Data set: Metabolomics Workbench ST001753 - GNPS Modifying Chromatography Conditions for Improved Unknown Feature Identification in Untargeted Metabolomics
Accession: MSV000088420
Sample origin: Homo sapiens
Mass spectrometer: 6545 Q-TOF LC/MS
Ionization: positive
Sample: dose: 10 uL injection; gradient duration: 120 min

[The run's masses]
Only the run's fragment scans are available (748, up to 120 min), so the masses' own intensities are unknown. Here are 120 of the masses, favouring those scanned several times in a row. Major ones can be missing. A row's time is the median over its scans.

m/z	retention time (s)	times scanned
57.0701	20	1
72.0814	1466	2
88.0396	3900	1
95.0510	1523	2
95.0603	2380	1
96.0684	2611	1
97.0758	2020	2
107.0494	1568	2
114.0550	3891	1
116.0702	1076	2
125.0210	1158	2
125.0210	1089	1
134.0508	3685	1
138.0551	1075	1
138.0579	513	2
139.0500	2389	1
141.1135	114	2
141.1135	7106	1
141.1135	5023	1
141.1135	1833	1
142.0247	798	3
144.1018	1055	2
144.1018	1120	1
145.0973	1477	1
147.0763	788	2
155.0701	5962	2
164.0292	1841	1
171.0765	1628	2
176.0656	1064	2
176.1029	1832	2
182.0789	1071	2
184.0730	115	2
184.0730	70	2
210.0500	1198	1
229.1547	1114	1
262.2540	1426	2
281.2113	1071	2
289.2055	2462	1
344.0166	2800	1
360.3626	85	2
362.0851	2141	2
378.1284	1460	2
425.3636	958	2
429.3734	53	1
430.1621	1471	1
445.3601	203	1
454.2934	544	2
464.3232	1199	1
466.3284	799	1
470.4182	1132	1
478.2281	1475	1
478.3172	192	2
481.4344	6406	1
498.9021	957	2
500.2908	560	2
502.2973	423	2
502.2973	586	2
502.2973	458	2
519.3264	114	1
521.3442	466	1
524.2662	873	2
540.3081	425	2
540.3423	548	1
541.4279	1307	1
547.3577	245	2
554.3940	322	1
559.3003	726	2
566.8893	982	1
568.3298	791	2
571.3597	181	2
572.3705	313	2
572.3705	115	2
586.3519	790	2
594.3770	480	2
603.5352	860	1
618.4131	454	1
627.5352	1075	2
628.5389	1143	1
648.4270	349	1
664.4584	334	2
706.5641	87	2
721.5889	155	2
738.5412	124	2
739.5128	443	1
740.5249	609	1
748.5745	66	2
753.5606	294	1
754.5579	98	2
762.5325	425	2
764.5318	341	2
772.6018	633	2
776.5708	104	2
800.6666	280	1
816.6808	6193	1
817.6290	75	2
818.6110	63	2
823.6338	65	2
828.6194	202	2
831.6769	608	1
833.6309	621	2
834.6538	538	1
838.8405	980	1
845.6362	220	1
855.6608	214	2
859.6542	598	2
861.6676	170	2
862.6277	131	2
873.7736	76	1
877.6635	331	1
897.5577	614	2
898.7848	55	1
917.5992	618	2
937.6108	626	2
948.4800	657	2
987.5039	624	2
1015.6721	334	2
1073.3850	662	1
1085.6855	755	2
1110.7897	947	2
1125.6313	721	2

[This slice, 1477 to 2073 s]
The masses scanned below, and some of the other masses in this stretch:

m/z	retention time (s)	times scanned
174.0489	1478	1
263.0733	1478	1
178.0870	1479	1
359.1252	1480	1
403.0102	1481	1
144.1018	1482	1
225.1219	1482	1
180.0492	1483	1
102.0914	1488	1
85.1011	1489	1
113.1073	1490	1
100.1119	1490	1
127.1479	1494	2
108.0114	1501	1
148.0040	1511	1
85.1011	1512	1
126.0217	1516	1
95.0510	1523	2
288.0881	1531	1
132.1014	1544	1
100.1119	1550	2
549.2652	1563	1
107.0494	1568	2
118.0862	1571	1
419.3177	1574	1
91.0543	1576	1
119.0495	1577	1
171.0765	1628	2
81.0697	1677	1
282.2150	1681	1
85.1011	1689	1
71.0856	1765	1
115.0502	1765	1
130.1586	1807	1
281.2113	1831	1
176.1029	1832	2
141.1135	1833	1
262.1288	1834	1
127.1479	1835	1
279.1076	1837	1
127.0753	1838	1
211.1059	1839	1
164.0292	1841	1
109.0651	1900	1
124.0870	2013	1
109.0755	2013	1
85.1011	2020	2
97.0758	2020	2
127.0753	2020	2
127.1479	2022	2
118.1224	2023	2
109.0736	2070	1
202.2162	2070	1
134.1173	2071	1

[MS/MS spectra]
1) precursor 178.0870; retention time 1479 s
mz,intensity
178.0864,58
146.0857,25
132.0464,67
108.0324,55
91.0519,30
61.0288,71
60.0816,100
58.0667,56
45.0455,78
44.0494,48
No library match. Formula: undetermined. Mass differences fit C2H6O to 132.0464. Fragments with one fitting formula: 58.0667 C3H8N+, 44.0494 C2H6N+.

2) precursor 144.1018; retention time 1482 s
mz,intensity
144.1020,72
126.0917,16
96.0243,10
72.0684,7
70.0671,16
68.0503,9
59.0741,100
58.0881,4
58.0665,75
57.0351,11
The ion is C7H14NO2+.
Peak formulas, by exact mass:
- 144.1020: precursor
- 126.0917: C7H12NO+ (H2O lost)
- 68.0503: C4H6N+ (C3H8O2 lost)
- 58.0665: C3H8N+ (C4H6O2 lost)
- 57.0351: C3H5O+ (C4H9NO lost)

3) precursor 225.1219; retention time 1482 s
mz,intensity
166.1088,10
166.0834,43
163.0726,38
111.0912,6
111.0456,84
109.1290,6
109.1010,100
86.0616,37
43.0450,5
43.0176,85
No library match. Ranked ion formulas (unconfirmed): C11H17N2O3+ 0.34. Fragments with one fitting formula: 86.0616 C4H8NO+, 43.0176 C2H3O+.

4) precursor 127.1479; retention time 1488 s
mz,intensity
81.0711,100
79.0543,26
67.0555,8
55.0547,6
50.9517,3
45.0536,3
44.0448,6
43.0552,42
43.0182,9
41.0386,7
The ion is C9H19+. Some main peaks are unassigned, so the spectrum may be mixed.

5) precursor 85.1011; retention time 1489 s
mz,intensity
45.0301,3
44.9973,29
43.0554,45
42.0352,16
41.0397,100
The ion is C6H13+.
Peak formulas, by exact mass:
- 43.0554: C3H7+ (C3H6 lost)
- 41.0397: C3H5+ (C3H8 lost)
Structure candidates for C6H12 [M+H]+, most likely first:
- 15% 4-Methyl-1-pentene, C=CCC(C)C
- 85% something else

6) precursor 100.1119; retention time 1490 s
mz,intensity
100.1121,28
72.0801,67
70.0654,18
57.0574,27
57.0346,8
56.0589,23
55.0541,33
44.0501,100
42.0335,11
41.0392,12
Likely formula C6H13N ([M+H]+, ion C6H14N+).
Peak formulas, by exact mass:
- 100.1121: precursor
- 72.0801: C4H10N+ (C2H4 lost)
- 70.0654: C4H8N+ (C2H6 lost)
- 55.0541: C4H7+ (C2H7N lost)
- 44.0501: C2H6N+ (C4H8 lost)
- 42.0335: C2H4N+ (C4H10 lost)
- 41.0392: C3H5+ (C3H9N lost)

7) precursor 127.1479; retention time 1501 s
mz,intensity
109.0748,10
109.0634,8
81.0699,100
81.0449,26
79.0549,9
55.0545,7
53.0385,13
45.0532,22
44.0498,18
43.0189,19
Tentative composition C9H19+. Some main peaks are unassigned, so the spectrum may be mixed.

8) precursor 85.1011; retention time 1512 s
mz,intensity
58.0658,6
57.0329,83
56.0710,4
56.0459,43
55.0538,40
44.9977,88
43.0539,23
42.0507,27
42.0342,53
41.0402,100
The ion is C6H13+. Some main peaks are unassigned, so the spectrum may be mixed.

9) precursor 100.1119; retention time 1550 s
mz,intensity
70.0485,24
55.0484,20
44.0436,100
Tentative composition C6H14N+. Some main peaks are unassigned, so the spectrum may be mixed.

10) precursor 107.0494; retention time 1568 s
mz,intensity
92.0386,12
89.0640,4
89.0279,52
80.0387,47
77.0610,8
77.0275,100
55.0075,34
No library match. Formula: undetermined. Mass differences fit HCN to 80.0387.

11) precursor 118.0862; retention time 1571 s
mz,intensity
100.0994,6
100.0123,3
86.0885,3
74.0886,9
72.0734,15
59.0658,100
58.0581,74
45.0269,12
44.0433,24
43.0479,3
Tentative composition C5H12NO2+. Some main peaks are unassigned, so the spectrum may be mixed.

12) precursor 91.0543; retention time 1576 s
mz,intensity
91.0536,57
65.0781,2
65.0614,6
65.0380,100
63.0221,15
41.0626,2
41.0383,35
The ion is C7H7+.
Peak formulas, by exact mass:
- 91.0536: precursor
- 65.0380: C5H5+ (C2H2 lost)
- 63.0221: C5H3+ (C2H4 lost)
- 41.0383: C3H5+ (C4H2 lost)

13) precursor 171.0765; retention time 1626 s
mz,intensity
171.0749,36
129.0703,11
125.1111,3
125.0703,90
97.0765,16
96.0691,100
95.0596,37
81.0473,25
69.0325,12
Likely formula C7H10N2O3 ([M+H]+, ion C7H11N2O3+). Class: Azoles.
Peak formulas, by exact mass:
- 171.0749: precursor
- 125.0703: C6H9N2O+ (CH2O2 lost)
- 97.0765: C5H9N2+ (C2H2O3 lost)
- 95.0596: C5H7N2+ (C2H4O3 lost)
- 69.0325: C4H5O+
Structure candidates for C7H10N2O3 [M+H]+, most likely first:
- 48% 1-methyl-5-imidazolelactic acid, Cn1cncc1CC(O)C(=O)O
- 52% something else

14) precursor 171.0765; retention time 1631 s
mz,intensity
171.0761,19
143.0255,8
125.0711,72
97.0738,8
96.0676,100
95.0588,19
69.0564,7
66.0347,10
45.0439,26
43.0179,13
[M+H]+ of C7H10N2O3; best candidate, uncertain: 1-methyl-5-imidazolelactic acid, Cn1cncc1CC(O)C(=O)O. Class: Azoles.
Peak formulas, by exact mass:
- 171.0761: precursor
- 125.0711: C6H9N2O+ (CH2O2 lost)
- 95.0588: C5H7N2+ (C2H4O3 lost)
- 66.0347: C4H4N+
- 43.0179: C2H3O+
Structure candidates for C7H10N2O3 [M+H]+, most likely first:
- 60% 1-methyl-5-imidazolelactic acid, Cn1cncc1CC(O)C(=O)O
- 7% 2-hydroxy-3-(1-methylimidazol-4-yl)propanoic acid, Cn1cnc(CC(O)C(=O)O)c1
- 33% something else

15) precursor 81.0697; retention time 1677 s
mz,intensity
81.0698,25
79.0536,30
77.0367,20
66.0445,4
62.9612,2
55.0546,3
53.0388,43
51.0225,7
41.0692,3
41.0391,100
Tentative composition C6H9+.
Peak formulas, by exact mass:
- 81.0698: precursor
- 53.0388: C4H5+ (C2H4 lost)
- 51.0225: C4H3+ (C2H6 lost)
- 41.0391: C3H5+ (C3H4 lost)

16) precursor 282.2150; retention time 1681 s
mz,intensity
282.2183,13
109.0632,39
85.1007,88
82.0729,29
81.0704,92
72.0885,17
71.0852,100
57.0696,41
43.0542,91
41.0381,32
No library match. Ranked ion formulas (unconfirmed): C15H28N3O2+ 0.08. Fragments with one fitting formula: 85.1007 C6H13+, 81.0704 C6H9+, 71.0852 C5H11+, 57.0696 C4H9+, 43.0542 C3H7+, 41.0381 C3H5+.

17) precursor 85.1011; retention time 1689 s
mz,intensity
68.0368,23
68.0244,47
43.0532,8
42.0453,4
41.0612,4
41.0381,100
The ion is C6H13+.
Peak formulas, by exact mass:
- 43.0532: C3H7+ (C3H6 lost)
- 41.0381: C3H5+ (C3H8 lost)

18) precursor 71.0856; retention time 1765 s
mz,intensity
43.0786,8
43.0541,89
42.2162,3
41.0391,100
The ion is C5H11+.
Peak formulas, by exact mass:
- 43.0541: C3H7+ (C2H4 lost)
- 41.0391: C3H5+ (C2H6 lost)

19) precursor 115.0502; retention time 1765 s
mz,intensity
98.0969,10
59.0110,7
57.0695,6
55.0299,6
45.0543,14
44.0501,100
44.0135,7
Tentative composition C4H7N2O2+. This ion alone may not settle the call.
Peak formulas, by exact mass:
- 55.0299: C2H3N2+ (C2H4O2 lost)
- 44.0501: C2H6N+ (C2HNO2 lost)
- 44.0135: CH2NO+ (C3H5NO lost)

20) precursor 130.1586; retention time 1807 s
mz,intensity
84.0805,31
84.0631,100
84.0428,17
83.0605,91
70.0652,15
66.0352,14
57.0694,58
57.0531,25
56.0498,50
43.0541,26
Tentative composition C8H20N+. Some main peaks are unassigned, so the spectrum may be mixed.

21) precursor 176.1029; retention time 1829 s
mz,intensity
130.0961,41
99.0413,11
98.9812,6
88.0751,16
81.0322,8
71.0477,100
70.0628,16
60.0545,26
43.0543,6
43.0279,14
Likely formula C6H13N3O3 ([M+H]+, ion C6H14N3O3+).
Peak formulas, by exact mass:
- 130.0961: C5H12N3O+ (CH2O2 lost)
- 88.0751: C4H10NO+ (C2H4N2O2 lost)
- 43.0543: C3H7+
Structure candidates for C6H13N3O3 [M+H]+, most likely first:
- 36% 5-Guanidino-2-hydroxypentanoic acid, N=C(N)NCCCC(O)C(=O)O
- 64% something else

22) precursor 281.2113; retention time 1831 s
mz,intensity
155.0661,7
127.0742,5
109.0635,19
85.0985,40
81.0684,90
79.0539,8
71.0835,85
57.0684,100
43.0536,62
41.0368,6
The ion is C17H29O3+.
Peak formulas, by exact mass:
- 127.0742: C7H11O2+
- 109.0635: C7H9O+
- 81.0684: C6H9+
- 79.0539: C6H7+
- 57.0684: C4H9+
- 43.0536: C3H7+

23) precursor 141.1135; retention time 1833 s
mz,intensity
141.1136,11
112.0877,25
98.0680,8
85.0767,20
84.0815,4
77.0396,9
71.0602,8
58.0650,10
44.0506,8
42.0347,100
Level 2: Methenamine | C6H12N4 | [M+H]+ | C1N2CN3CN1CN(C2)C3. Belongs to Organoheterocyclic compounds / Triazinanes.
Peak formulas, by exact mass:
- 141.1136: precursor
- 112.0877: C5H10N3+ (CH3N lost)
- 85.0767: C4H9N2+ (C2H4N2 lost)
- 71.0602: C3H7N2+ (C3H6N2 lost)
- 58.0650: C3H8N+ (C3H5N3 lost)
- 44.0506: C2H6N+ (C4H7N3 lost)
- 42.0347: C2H4N+ (C4H9N3 lost)

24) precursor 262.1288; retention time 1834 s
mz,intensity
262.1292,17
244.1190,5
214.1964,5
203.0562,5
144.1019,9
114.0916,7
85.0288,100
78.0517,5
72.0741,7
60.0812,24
[M+H]+ of CAR 4:1;O2, C11H19NO6 (rule-based lipid annotation). Only the carbons, unsaturation and extra oxygens of the chain are known.
Peak formulas, by exact mass:
- 262.1292: precursor
- 244.1190: C11H18NO5+ (H2O lost)
- 203.0562: C8H11O6+ (C3H9N lost)
- 144.1019: C7H14NO2+
- 114.0916: C6H12NO+
- 85.0288: C4H5O2+
- 60.0812: C3H10N+

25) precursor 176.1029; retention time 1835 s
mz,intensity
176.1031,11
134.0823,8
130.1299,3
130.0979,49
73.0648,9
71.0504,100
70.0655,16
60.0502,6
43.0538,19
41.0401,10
Likely formula C6H13N3O3 ([M+H]+, ion C6H14N3O3+).
Peak formulas, by exact mass:
- 176.1031: precursor
- 134.0823: C5H12NO3+ (CH2N2 lost)
- 130.0979: C5H12N3O+ (CH2O2 lost)
- 73.0648: C4H9O+
- 71.0504: C4H7O+
- 70.0655: C4H8N+
- 43.0538: C3H7+
- 41.0401: C3H5+
Structure candidates for C6H13N3O3 [M+H]+, most likely first:
- 35% 5-Guanidino-2-hydroxypentanoic acid, N=C(N)NCCCC(O)C(=O)O
- 65% something else

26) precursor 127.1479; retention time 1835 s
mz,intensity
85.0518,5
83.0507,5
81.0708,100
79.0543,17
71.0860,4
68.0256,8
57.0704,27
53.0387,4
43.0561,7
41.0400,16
The ion is C9H19+. Some main peaks are unassigned, so the spectrum may be mixed.

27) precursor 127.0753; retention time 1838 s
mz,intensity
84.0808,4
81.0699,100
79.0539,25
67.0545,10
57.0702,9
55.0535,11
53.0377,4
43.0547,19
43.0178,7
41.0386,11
Likely formula C7H10O2 ([M+H]+, ion C7H11O2+).
Peak formulas, by exact mass:
- 81.0699: C6H9+ (CH2O2 lost)
- 79.0539: C6H7+ (CH4O2 lost)
- 67.0545: C5H7+ (C2H4O2 lost)
- 57.0702: C4H9+ (C3H2O2 lost)
- 55.0535: C4H7+ (C3H4O2 lost)
- 43.0547: C3H7+ (C4H4O2 lost)
- 43.0178: C2H3O+ (C5H8O lost)
- 41.0386: C3H5+ (C4H6O2 lost)

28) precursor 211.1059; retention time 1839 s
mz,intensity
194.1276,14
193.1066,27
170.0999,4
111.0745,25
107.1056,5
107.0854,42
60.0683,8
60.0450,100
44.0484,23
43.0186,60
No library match. Ranked ion formulas (unconfirmed): C10H15N2O3+ 0.23. Fragments with one fitting formula: 60.0450 C2H6NO+, 44.0484 C2H6N+, 43.0186 C2H3O+.

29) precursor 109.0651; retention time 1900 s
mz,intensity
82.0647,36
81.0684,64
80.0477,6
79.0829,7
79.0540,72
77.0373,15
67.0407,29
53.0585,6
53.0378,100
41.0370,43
Likely formula C7H8O ([M+H]+, ion C7H9O+).
Peak formulas, by exact mass:
- 81.0684: C6H9+ (CO lost)
- 79.0540: C6H7+ (CH2O lost)
- 77.0373: C6H5+ (CH4O lost)
- 53.0378: C4H5+ (C3H4O lost)
- 41.0370: C3H5+ (C4H4O lost)

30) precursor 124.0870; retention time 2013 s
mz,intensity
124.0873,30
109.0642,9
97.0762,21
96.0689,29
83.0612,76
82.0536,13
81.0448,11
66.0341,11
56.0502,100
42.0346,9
The ion is C6H10N3+.
Peak formulas, by exact mass:
- 124.0873: precursor
- 97.0762: C5H9N2+ (HCN lost)
- 83.0612: C4H7N2+ (C2H3N lost)
- 81.0448: C4H5N2+ (C2H5N lost)
- 66.0341: C4H4N+ (C2H6N2 lost)
- 56.0502: C3H6N+ (C3H4N2 lost)
- 42.0346: C2H4N+ (C4H6N2 lost)

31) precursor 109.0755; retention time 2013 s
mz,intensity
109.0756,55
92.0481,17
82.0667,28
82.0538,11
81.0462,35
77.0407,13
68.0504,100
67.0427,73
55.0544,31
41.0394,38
The ion is C6H9N2+.
Peak formulas, by exact mass:
- 109.0756: precursor
- 92.0481: C6H6N+ (NH3 lost)
- 82.0667: C5H8N+ (HCN lost)
- 81.0462: C4H5N2+ (C2H4 lost)
- 68.0504: C4H6N+ (C2H3N lost)
- 55.0544: C4H7+ (C2H2N2 lost)
- 41.0394: C3H5+ (C3H4N2 lost)

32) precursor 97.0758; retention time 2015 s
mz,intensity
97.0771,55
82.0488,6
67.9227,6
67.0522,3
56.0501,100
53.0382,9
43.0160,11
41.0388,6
The ion is C5H9N2+. Class: Azoles.
Peak formulas, by exact mass:
- 97.0771: precursor
- 56.0501: C3H6N+ (C2H3N lost)
- 53.0382: C4H5+ (CH4N2 lost)
- 41.0388: C3H5+ (C2H4N2 lost)

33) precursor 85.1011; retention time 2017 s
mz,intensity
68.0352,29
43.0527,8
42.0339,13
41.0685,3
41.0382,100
The ion is C6H13+.
Peak formulas, by exact mass:
- 43.0527: C3H7+ (C3H6 lost)
- 41.0382: C3H5+ (C3H8 lost)

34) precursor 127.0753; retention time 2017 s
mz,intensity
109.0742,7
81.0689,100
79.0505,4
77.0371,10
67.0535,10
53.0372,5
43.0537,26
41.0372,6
Likely formula C7H10O2 ([M+H]+, ion C7H11O2+).
Peak formulas, by exact mass:
- 81.0689: C6H9+ (CH2O2 lost)
- 77.0371: C6H5+
- 67.0535: C5H7+ (C2H4O2 lost)
- 53.0372: C4H5+ (C3H6O2 lost)
- 43.0537: C3H7+ (C4H4O2 lost)
- 41.0372: C3H5+ (C4H6O2 lost)

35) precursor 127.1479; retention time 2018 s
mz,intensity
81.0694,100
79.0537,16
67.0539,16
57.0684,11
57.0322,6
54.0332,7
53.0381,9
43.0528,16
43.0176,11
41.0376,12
The ion is C9H19+. Some main peaks are unassigned, so the spectrum may be mixed.

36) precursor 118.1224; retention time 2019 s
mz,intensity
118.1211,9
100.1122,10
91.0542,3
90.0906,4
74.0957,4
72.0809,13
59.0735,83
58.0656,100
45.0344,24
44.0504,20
Likely N,N-Diethylethanolamine, CCN(CC)CCO (C6H15NO, [M+H]+). Class: Organonitrogen compounds.
Peak formulas, by exact mass:
- 118.1211: precursor
- 100.1122: C6H14N+ (H2O lost)
- 72.0809: C4H10N+ (C2H6O lost)
- 58.0656: C3H8N+ (C3H8O lost)
- 45.0344: C2H5O+ (C4H11N lost)
- 44.0504: C2H6N+ (C4H10O lost)
Structure candidates for C6H15NO [M+H]+, most likely first:
- 79% N,N-Diethylethanolamine, CCN(CC)CCO
- 21% something else

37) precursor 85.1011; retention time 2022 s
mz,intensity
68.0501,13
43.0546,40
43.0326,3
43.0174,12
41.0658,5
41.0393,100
The ion is C6H13+.
Peak formulas, by exact mass:
- 43.0546: C3H7+ (C3H6 lost)
- 41.0393: C3H5+ (C3H8 lost)
Structure candidates for C6H12 [M+H]+, most likely first:
- 15% 4-Methyl-1-pentene, C=CCC(C)C
- 85% something else

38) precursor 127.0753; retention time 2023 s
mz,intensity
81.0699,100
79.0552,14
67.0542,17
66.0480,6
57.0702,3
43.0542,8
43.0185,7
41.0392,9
Likely formula C7H10O2 ([M+H]+, ion C7H11O2+).
Peak formulas, by exact mass:
- 81.0699: C6H9+ (CH2O2 lost)
- 79.0552: C6H7+ (CH4O2 lost)
- 67.0542: C5H7+ (C2H4O2 lost)
- 43.0542: C3H7+ (C4H4O2 lost)
- 43.0185: C2H3O+ (C5H8O lost)
- 41.0392: C3H5+ (C4H6O2 lost)

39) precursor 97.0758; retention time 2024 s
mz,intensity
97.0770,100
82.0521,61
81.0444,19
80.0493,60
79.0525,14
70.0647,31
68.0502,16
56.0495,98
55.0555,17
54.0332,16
The ion is C5H9N2+.
Peak formulas, by exact mass:
- 97.0770: precursor
- 81.0444: C4H5N2+ (CH4 lost)
- 80.0493: C5H6N+ (NH3 lost)
- 70.0647: C4H8N+ (HCN lost)
- 68.0502: C4H6N+ (CH3N lost)
- 56.0495: C3H6N+ (C2H3N lost)
- 55.0555: C4H7+ (CH2N2 lost)
- 54.0332: C3H4N+ (C2H5N lost)

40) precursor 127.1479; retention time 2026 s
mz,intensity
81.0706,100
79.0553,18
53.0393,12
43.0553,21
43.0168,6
The ion is C9H19+. Some main peaks are unassigned, so the spectrum may be mixed.

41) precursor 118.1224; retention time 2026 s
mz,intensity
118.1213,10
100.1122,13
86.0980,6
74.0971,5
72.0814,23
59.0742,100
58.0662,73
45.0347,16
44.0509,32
Likely N,N-Diethylethanolamine, CCN(CC)CCO (C6H15NO, [M+H]+). Class: Organonitrogen compounds.
Peak formulas, by exact mass:
- 118.1213: precursor
- 100.1122: C6H14N+ (H2O lost)
- 86.0980: C5H12N+ (CH4O lost)
- 74.0971: C4H12N+ (C2H4O lost)
- 72.0814: C4H10N+ (C2H6O lost)
- 58.0662: C3H8N+ (C3H8O lost)
- 45.0347: C2H5O+ (C4H11N lost)
- 44.0509: C2H6N+ (C4H10O lost)
Structure candidates for C6H15NO [M+H]+, most likely first:
- 80% N,N-Diethylethanolamine, CCN(CC)CCO
- 20% something else

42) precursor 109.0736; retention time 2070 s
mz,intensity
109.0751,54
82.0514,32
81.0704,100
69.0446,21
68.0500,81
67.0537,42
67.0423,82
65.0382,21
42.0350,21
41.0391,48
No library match. Formula: undetermined. Fragments with one fitting formula: 42.0350 C2H4N+, 41.0391 C3H5+.

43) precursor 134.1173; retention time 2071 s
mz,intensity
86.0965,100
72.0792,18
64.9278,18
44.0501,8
Likely formula C6H15NO2 ([M+H]+, ion C6H16NO2+).
Peak formulas, by exact mass:
- 86.0965: C5H12N+ (CH4O2 lost)
- 72.0792: C4H10N+ (C2H6O2 lost)
- 44.0501: C2H6N+ (C4H10O2 lost)

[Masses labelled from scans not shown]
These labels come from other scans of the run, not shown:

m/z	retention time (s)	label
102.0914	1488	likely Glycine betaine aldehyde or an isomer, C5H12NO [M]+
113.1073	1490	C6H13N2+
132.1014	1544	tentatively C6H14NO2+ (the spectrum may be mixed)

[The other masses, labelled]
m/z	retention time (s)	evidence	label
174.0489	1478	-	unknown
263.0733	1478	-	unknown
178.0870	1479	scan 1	unknown
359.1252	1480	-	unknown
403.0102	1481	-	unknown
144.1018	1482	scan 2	C7H14NO2+
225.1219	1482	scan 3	unknown
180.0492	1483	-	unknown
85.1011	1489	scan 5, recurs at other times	C6H13+ (perhaps background, or a peak's tail)
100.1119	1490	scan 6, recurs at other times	probably C6H13N [M+H]+ (perhaps background, or a peak's tail)
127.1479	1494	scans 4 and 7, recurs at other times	probably C9H19+ (the spectrum may be mixed) (perhaps background, or a peak's tail)
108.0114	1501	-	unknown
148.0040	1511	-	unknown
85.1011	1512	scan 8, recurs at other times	probably C6H13+ (the spectrum may be mixed) (perhaps background, or a peak's tail)
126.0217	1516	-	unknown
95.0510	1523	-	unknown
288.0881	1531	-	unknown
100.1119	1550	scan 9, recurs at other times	tentatively C6H14N+ (the spectrum may be mixed) (perhaps background, or a peak's tail)
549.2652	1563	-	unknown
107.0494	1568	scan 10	unknown
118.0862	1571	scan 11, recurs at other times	tentatively C5H12NO2+ (the spectrum may be mixed) (perhaps background, or a peak's tail)
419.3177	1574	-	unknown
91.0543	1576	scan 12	C7H7+
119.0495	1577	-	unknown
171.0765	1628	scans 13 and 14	tentatively 1-methyl-5-imidazolelactic acid, C7H10N2O3 [M+H]+
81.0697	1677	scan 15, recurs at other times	tentatively C6H9+ (perhaps background, or a peak's tail)
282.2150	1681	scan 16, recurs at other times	unknown (perhaps background, or a peak's tail)
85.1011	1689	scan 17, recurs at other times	C6H13+ (perhaps background, or a peak's tail)
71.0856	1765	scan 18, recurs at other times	C5H11+ (perhaps background, or a peak's tail)
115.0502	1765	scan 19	tentatively C4H7N2O2+
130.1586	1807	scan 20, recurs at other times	tentatively C8H20N+ (the spectrum may be mixed) (perhaps background, or a peak's tail)
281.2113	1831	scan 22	C17H29O3+
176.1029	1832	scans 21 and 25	probably C6H13N3O3 [M+H]+
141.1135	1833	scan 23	putatively Methenamine, C6H12N4 [M+H]+, usually a lab contaminant
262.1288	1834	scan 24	CAR 4:1;O2, C11H19NO6 [M+H]+
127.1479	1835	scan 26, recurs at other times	probably C9H19+ (the spectrum may be mixed) (perhaps background, or a peak's tail)
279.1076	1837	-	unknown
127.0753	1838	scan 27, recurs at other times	probably C7H10O2 [M+H]+ (perhaps background, or a peak's tail)
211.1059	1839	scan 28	unknown
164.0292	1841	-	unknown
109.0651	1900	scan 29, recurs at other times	probably C7H8O [M+H]+ (perhaps background, or a peak's tail)
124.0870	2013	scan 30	C6H10N3+
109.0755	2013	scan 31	C6H9N2+
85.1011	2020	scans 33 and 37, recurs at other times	C6H13+ (perhaps background, or a peak's tail)
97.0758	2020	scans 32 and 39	C5H9N2+
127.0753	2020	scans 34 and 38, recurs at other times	probably C7H10O2 [M+H]+ (perhaps background, or a peak's tail)
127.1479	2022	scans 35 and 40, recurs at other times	probably C9H19+ (the spectrum may be mixed) (perhaps background, or a peak's tail)
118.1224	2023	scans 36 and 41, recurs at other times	likely N,N-Diethylethanolamine, C6H15NO [M+H]+, usually a lab contaminant (perhaps background, or a peak's tail)
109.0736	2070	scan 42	unknown
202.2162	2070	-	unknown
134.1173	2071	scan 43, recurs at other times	probably C6H15NO2 [M+H]+ (perhaps background, or a peak's tail)